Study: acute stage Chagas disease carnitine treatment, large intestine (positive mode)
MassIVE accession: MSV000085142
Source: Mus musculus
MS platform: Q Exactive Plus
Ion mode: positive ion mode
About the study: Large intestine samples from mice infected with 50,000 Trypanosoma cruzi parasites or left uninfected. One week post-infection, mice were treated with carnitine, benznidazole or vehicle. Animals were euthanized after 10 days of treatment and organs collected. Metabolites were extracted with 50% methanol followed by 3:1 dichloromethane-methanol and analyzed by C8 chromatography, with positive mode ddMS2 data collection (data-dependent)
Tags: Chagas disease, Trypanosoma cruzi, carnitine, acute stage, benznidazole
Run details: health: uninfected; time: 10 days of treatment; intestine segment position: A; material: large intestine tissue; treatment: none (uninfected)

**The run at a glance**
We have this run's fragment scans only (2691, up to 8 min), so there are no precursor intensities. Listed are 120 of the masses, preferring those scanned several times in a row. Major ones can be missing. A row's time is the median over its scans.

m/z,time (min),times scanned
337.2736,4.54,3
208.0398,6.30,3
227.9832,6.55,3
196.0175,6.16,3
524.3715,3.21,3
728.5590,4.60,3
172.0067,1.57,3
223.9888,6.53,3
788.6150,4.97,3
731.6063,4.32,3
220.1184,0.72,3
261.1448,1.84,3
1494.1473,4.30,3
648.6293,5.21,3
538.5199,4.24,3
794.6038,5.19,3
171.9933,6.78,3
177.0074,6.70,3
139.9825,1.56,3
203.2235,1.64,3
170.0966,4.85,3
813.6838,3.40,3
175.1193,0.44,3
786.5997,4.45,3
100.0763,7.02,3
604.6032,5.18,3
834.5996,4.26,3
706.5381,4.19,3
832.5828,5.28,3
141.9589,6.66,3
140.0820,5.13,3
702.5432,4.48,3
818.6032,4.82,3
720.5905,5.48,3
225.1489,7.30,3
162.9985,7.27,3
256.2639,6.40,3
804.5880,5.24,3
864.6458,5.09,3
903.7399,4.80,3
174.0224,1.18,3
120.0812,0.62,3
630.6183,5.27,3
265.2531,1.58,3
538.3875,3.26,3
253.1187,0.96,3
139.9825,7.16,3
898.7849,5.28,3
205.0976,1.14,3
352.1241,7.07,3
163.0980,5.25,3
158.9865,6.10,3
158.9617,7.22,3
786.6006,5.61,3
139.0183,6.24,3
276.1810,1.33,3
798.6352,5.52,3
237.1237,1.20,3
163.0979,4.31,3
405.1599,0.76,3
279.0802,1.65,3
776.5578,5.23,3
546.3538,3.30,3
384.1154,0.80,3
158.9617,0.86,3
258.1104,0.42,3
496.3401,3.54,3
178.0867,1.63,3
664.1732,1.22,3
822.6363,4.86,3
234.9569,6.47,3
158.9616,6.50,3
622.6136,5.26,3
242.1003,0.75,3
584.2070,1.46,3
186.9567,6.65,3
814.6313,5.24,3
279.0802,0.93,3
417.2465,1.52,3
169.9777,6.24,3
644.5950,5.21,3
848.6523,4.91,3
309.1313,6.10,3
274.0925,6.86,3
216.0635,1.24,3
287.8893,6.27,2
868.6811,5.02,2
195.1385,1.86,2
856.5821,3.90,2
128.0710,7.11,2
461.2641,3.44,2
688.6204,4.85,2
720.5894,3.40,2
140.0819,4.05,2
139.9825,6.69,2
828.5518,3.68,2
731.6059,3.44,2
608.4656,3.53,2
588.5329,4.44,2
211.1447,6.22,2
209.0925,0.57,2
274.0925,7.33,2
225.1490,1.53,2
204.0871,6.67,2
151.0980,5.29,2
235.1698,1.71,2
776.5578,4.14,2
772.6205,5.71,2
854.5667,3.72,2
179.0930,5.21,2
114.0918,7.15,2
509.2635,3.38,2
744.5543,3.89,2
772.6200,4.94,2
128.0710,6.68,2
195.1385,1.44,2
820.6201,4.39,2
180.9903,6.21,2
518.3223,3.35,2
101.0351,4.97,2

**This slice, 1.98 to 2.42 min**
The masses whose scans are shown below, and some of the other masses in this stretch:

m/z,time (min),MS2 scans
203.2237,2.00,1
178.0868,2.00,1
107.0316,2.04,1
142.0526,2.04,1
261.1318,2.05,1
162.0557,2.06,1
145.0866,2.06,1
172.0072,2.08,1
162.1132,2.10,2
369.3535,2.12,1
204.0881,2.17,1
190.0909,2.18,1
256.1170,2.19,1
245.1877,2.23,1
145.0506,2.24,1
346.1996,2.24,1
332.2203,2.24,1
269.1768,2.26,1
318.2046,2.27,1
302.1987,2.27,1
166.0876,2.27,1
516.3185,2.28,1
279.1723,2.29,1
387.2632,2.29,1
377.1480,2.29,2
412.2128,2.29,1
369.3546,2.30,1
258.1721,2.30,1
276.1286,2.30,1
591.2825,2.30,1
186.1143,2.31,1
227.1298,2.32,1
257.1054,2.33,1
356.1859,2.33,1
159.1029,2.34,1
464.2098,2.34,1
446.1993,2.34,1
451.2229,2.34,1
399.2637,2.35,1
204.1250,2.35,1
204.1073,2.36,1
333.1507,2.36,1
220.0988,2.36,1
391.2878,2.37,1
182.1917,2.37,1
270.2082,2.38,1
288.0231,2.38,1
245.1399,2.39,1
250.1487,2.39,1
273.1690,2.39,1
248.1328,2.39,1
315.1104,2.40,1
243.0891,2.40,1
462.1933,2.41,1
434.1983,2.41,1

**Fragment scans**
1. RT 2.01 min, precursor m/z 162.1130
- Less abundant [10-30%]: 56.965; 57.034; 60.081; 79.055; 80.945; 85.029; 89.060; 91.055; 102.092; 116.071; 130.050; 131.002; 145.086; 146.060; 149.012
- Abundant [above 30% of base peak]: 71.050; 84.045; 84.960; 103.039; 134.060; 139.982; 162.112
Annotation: Neutral losses: C2H6O to 116.071, C3H9N to 103.039, C2H4O2 to 102.092, C3H9NO2 to 71.050. Assigned ions: 103.039 C4H7O3+, 84.045 C4H6NO+, 71.050 C4H7O+, 60.081 C3H10N+. Ion formula C7H16NO3+; adduct and structure open.

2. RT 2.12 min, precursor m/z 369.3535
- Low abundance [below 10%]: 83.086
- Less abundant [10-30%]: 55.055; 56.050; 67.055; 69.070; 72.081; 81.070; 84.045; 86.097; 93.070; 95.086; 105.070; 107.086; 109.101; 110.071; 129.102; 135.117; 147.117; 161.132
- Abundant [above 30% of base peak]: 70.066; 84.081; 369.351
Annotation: Low-mass fragments fit 86.097 C5H12N+, 84.081 C5H10N+, 81.070 C6H9+, 72.081 C4H10N+, 70.066 C4H8N+. Often a marker: 86.097 (leucine or isoleucine immonium), 84.081 (lysine or pipecolate immonium), 70.066 (proline immonium); isomers are possible. Formula: undetermined. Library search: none.

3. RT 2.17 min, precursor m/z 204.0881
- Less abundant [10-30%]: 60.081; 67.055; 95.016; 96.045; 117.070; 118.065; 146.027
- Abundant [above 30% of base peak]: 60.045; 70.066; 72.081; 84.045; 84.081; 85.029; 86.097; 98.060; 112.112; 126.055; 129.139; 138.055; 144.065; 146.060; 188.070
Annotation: Ion formula probably C8H14NO5+. A better scan would help confirm this.
Candidates for C8H15NO6 [M+H-H2O]+, with the chance of each: N-acetylglucosamine, CC(=O)NC1C(O)OC(CO)C(O)C1O: 30%; none of these: 70%

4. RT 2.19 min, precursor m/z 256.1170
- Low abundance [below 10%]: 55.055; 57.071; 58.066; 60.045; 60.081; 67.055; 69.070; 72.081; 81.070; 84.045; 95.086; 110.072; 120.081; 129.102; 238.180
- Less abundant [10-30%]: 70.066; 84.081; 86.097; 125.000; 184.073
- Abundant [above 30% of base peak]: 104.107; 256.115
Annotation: Ion formula probably C12H18NO5+. This spectrum alone may not be enough to confirm it.
Candidates for C12H17NO5 [M+H]+, with the chance of each: 2-furoylcarnitine, C[N+](C)(C)CC(CC(=O)[O-])OC(=O)c1ccco1: 27%; none of these: 73%

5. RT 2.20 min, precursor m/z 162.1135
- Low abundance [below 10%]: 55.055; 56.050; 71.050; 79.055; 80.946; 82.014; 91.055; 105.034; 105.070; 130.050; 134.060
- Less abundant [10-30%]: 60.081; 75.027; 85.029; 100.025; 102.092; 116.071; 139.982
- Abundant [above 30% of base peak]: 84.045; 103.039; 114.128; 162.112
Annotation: Neutral losses: C2H6O to 116.071, C3H9N to 103.039, C2H4O2 to 102.092, C3H9NO2 to 71.050. Assigned product ions: 103.039 C4H7O3+, 84.045 C4H6NO+. Ion formula probably C7H16NO3+.

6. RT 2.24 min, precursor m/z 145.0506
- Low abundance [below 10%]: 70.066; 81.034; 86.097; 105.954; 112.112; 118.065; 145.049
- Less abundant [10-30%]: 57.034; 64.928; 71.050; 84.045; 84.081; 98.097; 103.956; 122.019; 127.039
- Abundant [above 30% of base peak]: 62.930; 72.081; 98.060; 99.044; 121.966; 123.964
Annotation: Neutral losses: CH2O2 to 99.044, C2H2O3 to 71.050. Low-mass fragments fit 99.044 C5H7O2+, 84.045 C4H6NO+, 81.034 C5H5O+, 71.050 C4H7O+, 57.034 C3H5O+. Often a marker: 84.045 (glutamate or glutamine fragment); isomers are possible. Formula: undetermined. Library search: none.

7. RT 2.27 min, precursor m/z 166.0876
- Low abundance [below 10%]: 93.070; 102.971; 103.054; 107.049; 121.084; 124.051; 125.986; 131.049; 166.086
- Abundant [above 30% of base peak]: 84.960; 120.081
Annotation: Assigned ions: 120.081 C8H10N+, 103.054 C8H7+. [M+H]+ of C9H11NO2; best candidate, uncertain: Phenylalanine, NC(Cc1ccccc1)C(=O)O.
Candidates for C9H11NO2 [M+H]+, with the chance of each: Phenylalanine, NC(Cc1ccccc1)C(=O)O: 56%; none of these: 44%

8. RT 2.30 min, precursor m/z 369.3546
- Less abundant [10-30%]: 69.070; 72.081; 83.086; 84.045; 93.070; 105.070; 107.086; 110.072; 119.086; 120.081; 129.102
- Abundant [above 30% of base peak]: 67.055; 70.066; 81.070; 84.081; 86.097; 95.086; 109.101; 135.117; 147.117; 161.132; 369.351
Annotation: Low-mass fragments fit 147.117 C11H15+, 95.086 C7H11+, 84.081 C5H10N+, 81.070 C6H9+, 70.066 C4H8N+. Often a marker: 84.081 (lysine or pipecolate immonium), 70.066 (proline immonium); isomers are possible. Formula: undetermined. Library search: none.

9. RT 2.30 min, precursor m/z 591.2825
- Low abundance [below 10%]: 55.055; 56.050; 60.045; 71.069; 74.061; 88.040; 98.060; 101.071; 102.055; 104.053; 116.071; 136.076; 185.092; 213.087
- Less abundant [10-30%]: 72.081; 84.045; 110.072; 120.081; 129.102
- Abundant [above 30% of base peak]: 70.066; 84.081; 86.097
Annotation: Low-mass fragments fit 86.097 C5H12N+, 84.081 C5H10N+, 84.045 C4H6NO+, 72.081 C4H10N+, 70.066 C4H8N+. Often a marker: 86.097 (leucine or isoleucine immonium), 84.081 (lysine or pipecolate immonium), 84.045 (glutamate or glutamine fragment); isomers are possible. Formula: undetermined. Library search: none.

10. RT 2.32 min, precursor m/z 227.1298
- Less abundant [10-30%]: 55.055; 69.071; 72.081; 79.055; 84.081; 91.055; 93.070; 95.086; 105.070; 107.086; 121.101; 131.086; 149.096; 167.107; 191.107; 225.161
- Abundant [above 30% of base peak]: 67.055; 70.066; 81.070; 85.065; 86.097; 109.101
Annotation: Low-mass fragments fit 109.101 C8H13+, 86.097 C5H12N+, 85.065 C5H9O+, 70.066 C4H8N+, 67.055 C5H7+. Often a marker: 86.097 (leucine or isoleucine immonium), 70.066 (proline immonium); isomers are possible. Ranked ion formulas (unconfirmed): C13H15N4+, score 0.10. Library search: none.

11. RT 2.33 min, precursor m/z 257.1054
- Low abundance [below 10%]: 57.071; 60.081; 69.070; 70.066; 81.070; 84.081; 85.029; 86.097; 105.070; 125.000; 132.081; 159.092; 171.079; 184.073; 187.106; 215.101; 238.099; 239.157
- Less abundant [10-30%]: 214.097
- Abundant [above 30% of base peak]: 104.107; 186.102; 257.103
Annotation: Low-mass fragments fit 104.107 C5H14NO+, 86.097 C5H12N+, 85.029 C4H5O2+, 70.066 C4H8N+. Often a marker: 104.107 (choline); isomers are possible. Formula: undetermined. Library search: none.

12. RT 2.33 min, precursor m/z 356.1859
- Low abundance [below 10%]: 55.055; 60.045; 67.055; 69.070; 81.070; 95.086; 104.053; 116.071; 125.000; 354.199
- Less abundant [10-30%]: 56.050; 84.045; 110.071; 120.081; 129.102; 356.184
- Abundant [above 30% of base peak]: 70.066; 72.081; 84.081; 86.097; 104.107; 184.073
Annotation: Low-mass fragments fit 104.107 C5H14NO+, 86.097 C5H12N+, 84.081 C5H10N+, 72.081 C4H10N+, 70.066 C4H8N+. Often a marker: 104.107 (choline), 84.081 (lysine or pipecolate immonium), 70.066 (proline immonium); isomers are possible. Formula: undetermined. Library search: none.

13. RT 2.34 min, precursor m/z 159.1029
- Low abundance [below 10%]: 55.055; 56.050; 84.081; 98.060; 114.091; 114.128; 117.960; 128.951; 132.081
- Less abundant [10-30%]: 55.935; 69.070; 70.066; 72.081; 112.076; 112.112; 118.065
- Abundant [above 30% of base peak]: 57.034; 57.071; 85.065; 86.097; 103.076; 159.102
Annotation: Low-mass fragments fit 103.076 C5H11O2+, 85.065 C5H9O+, 69.070 C5H9+, 57.071 C4H9+, 57.034 C3H5O+. Formula: undetermined. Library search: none.

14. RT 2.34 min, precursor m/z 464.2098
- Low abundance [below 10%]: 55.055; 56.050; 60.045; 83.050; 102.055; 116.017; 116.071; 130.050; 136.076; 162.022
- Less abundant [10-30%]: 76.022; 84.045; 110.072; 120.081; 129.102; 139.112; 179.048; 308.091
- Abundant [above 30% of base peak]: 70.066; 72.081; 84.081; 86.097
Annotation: Low-mass fragments fit 110.072 C5H8N3+, 86.097 C5H12N+, 84.081 C5H10N+, 72.081 C4H10N+, 70.066 C4H8N+. Often a marker: 110.072 (histidine immonium), 86.097 (leucine or isoleucine immonium), 84.081 (lysine or pipecolate immonium); isomers are possible. Formula: undetermined. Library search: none.

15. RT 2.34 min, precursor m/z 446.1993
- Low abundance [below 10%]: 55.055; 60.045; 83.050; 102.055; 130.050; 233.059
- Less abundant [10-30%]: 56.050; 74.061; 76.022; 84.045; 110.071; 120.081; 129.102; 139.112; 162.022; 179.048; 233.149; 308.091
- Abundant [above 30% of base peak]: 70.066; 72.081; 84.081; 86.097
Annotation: Low-mass fragments fit 86.097 C5H12N+, 84.081 C5H10N+, 84.045 C4H6NO+, 72.081 C4H10N+, 70.066 C4H8N+. Often a marker: 86.097 (leucine or isoleucine immonium), 84.081 (lysine or pipecolate immonium), 84.045 (glutamate or glutamine fragment); isomers are possible. Formula: undetermined. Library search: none.

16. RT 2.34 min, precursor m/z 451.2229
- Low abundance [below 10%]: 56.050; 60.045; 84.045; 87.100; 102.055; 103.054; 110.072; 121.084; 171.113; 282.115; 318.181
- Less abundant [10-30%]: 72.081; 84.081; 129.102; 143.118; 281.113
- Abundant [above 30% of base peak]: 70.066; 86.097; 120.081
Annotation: Ion formula probably C18H35N4O7S+. This ion alone may not settle the call.

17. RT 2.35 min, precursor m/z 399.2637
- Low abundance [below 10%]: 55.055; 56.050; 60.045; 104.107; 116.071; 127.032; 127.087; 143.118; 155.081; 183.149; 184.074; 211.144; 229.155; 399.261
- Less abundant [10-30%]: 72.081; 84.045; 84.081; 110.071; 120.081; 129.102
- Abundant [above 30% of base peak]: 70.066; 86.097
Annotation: Low-mass fragments fit 110.071 C5H8N3+, 86.097 C5H12N+, 84.081 C5H10N+, 72.081 C4H10N+, 70.066 C4H8N+. Often a marker: 110.071 (histidine immonium), 84.081 (lysine or pipecolate immonium), 70.066 (proline immonium); isomers are possible. Ranked ion formulas (unconfirmed): C24H35N2O3+, score 0.34. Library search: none.

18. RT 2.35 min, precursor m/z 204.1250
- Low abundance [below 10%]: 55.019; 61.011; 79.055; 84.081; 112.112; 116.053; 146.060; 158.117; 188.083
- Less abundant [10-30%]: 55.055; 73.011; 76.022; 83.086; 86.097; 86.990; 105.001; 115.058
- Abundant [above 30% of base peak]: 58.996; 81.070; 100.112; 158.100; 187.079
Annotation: Ion formula probably C9H18NO4+.

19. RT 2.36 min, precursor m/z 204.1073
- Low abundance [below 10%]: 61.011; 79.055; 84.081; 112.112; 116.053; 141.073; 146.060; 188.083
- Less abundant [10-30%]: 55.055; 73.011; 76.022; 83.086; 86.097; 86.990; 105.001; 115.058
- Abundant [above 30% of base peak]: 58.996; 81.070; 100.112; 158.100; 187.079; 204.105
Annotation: Low-mass fragments fit 100.112 C6H14N+, 86.097 C5H12N+, 83.086 C6H11+, 81.070 C6H9+, 55.055 C4H7+. Formula: undetermined. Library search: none.

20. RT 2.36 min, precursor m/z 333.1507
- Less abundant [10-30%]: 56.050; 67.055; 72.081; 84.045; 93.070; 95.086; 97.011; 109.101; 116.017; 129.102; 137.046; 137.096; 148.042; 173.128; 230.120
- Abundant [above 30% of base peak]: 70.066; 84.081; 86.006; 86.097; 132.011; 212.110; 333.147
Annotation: Low-mass fragments fit 95.086 C7H11+, 86.097 C5H12N+, 84.081 C5H10N+, 70.066 C4H8N+, 67.055 C5H7+. Often a marker: 86.097 (leucine or isoleucine immonium), 84.081 (lysine or pipecolate immonium), 70.066 (proline immonium); isomers are possible. Formula: undetermined. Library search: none.

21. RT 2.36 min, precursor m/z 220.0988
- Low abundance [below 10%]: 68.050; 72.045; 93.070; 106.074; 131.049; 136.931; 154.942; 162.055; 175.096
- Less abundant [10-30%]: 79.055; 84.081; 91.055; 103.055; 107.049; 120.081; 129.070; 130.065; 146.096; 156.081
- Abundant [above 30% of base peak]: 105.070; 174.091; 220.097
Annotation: Low-mass fragments fit 156.081 C11H10N+, 107.049 C7H7O+, 105.070 C8H9+, 103.055 C8H7+, 79.055 C6H7+. Formula: undetermined. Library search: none.

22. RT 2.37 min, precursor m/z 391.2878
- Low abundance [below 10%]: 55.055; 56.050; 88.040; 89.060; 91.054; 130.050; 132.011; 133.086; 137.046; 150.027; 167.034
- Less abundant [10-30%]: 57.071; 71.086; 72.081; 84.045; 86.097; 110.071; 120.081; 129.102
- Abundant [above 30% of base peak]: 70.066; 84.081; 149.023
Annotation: Low-mass fragments fit 120.081 C8H10N+, 86.097 C5H12N+, 84.081 C5H10N+, 72.081 C4H10N+, 70.066 C4H8N+. Often a marker: 120.081 (phenylalanine immonium), 86.097 (leucine or isoleucine immonium), 84.081 (lysine or pipecolate immonium); isomers are possible. Formula: undetermined. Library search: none.

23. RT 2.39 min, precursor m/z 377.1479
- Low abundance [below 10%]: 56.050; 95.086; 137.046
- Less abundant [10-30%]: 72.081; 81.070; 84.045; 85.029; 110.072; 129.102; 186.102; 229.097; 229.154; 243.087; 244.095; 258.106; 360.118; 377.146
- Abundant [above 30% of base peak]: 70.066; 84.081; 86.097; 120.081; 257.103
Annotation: Low-mass fragments fit 120.081 C8H10N+, 86.097 C5H12N+, 84.081 C5H10N+, 72.081 C4H10N+, 70.066 C4H8N+. Often a marker: 120.081 (phenylalanine immonium), 86.097 (leucine or isoleucine immonium), 84.081 (lysine or pipecolate immonium); isomers are possible. Ranked ion formulas (unconfirmed): C14H25N4O6S+, score 0.31. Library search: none.

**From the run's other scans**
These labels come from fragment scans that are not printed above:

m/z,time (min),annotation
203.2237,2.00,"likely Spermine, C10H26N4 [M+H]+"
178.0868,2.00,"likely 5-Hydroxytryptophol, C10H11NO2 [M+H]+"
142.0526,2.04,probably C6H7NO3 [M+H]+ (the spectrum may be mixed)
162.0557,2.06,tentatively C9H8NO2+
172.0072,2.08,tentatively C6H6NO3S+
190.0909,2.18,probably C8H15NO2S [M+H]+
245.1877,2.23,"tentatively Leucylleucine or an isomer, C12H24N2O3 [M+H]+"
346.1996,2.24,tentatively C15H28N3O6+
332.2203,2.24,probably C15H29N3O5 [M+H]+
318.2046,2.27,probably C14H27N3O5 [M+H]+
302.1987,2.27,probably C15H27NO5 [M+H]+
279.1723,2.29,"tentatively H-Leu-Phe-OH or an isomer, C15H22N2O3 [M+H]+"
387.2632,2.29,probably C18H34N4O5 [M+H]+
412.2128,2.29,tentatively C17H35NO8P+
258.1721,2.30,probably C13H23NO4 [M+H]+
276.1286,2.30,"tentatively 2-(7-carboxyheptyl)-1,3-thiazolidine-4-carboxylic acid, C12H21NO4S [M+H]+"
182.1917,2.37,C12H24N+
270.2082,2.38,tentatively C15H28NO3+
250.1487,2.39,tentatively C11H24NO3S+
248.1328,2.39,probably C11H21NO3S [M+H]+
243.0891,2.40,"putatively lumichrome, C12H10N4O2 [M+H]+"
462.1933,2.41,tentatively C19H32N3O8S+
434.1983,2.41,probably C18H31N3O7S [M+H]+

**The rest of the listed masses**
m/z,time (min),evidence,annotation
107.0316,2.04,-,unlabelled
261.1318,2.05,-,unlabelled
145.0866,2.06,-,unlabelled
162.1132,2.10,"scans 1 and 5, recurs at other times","probably C7H16NO3+ (perhaps background, or a peak's tail)"
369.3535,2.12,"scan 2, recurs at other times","unlabelled (perhaps background, or a peak's tail)"
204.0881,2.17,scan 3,tentatively C8H14NO5+
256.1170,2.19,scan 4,tentatively C12H18NO5+
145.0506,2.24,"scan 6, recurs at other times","unlabelled (perhaps background, or a peak's tail)"
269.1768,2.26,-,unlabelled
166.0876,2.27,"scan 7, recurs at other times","tentatively Phenylalanine, C9H11NO2 [M+H]+ (perhaps background, or a peak's tail)"
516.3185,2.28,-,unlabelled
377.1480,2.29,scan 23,unlabelled
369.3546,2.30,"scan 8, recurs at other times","unlabelled (perhaps background, or a peak's tail)"
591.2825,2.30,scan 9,unlabelled
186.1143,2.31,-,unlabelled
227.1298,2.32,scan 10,unlabelled
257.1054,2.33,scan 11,unlabelled
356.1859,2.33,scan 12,unlabelled
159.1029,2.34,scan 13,unlabelled
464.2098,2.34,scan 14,unlabelled
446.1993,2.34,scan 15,unlabelled
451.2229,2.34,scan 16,tentatively C18H35N4O7S+
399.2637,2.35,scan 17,unlabelled
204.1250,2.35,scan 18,tentatively C9H18NO4+
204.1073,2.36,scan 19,unlabelled
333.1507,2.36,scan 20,unlabelled
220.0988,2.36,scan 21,unlabelled
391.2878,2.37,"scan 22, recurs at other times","unlabelled (perhaps background, or a peak's tail)"
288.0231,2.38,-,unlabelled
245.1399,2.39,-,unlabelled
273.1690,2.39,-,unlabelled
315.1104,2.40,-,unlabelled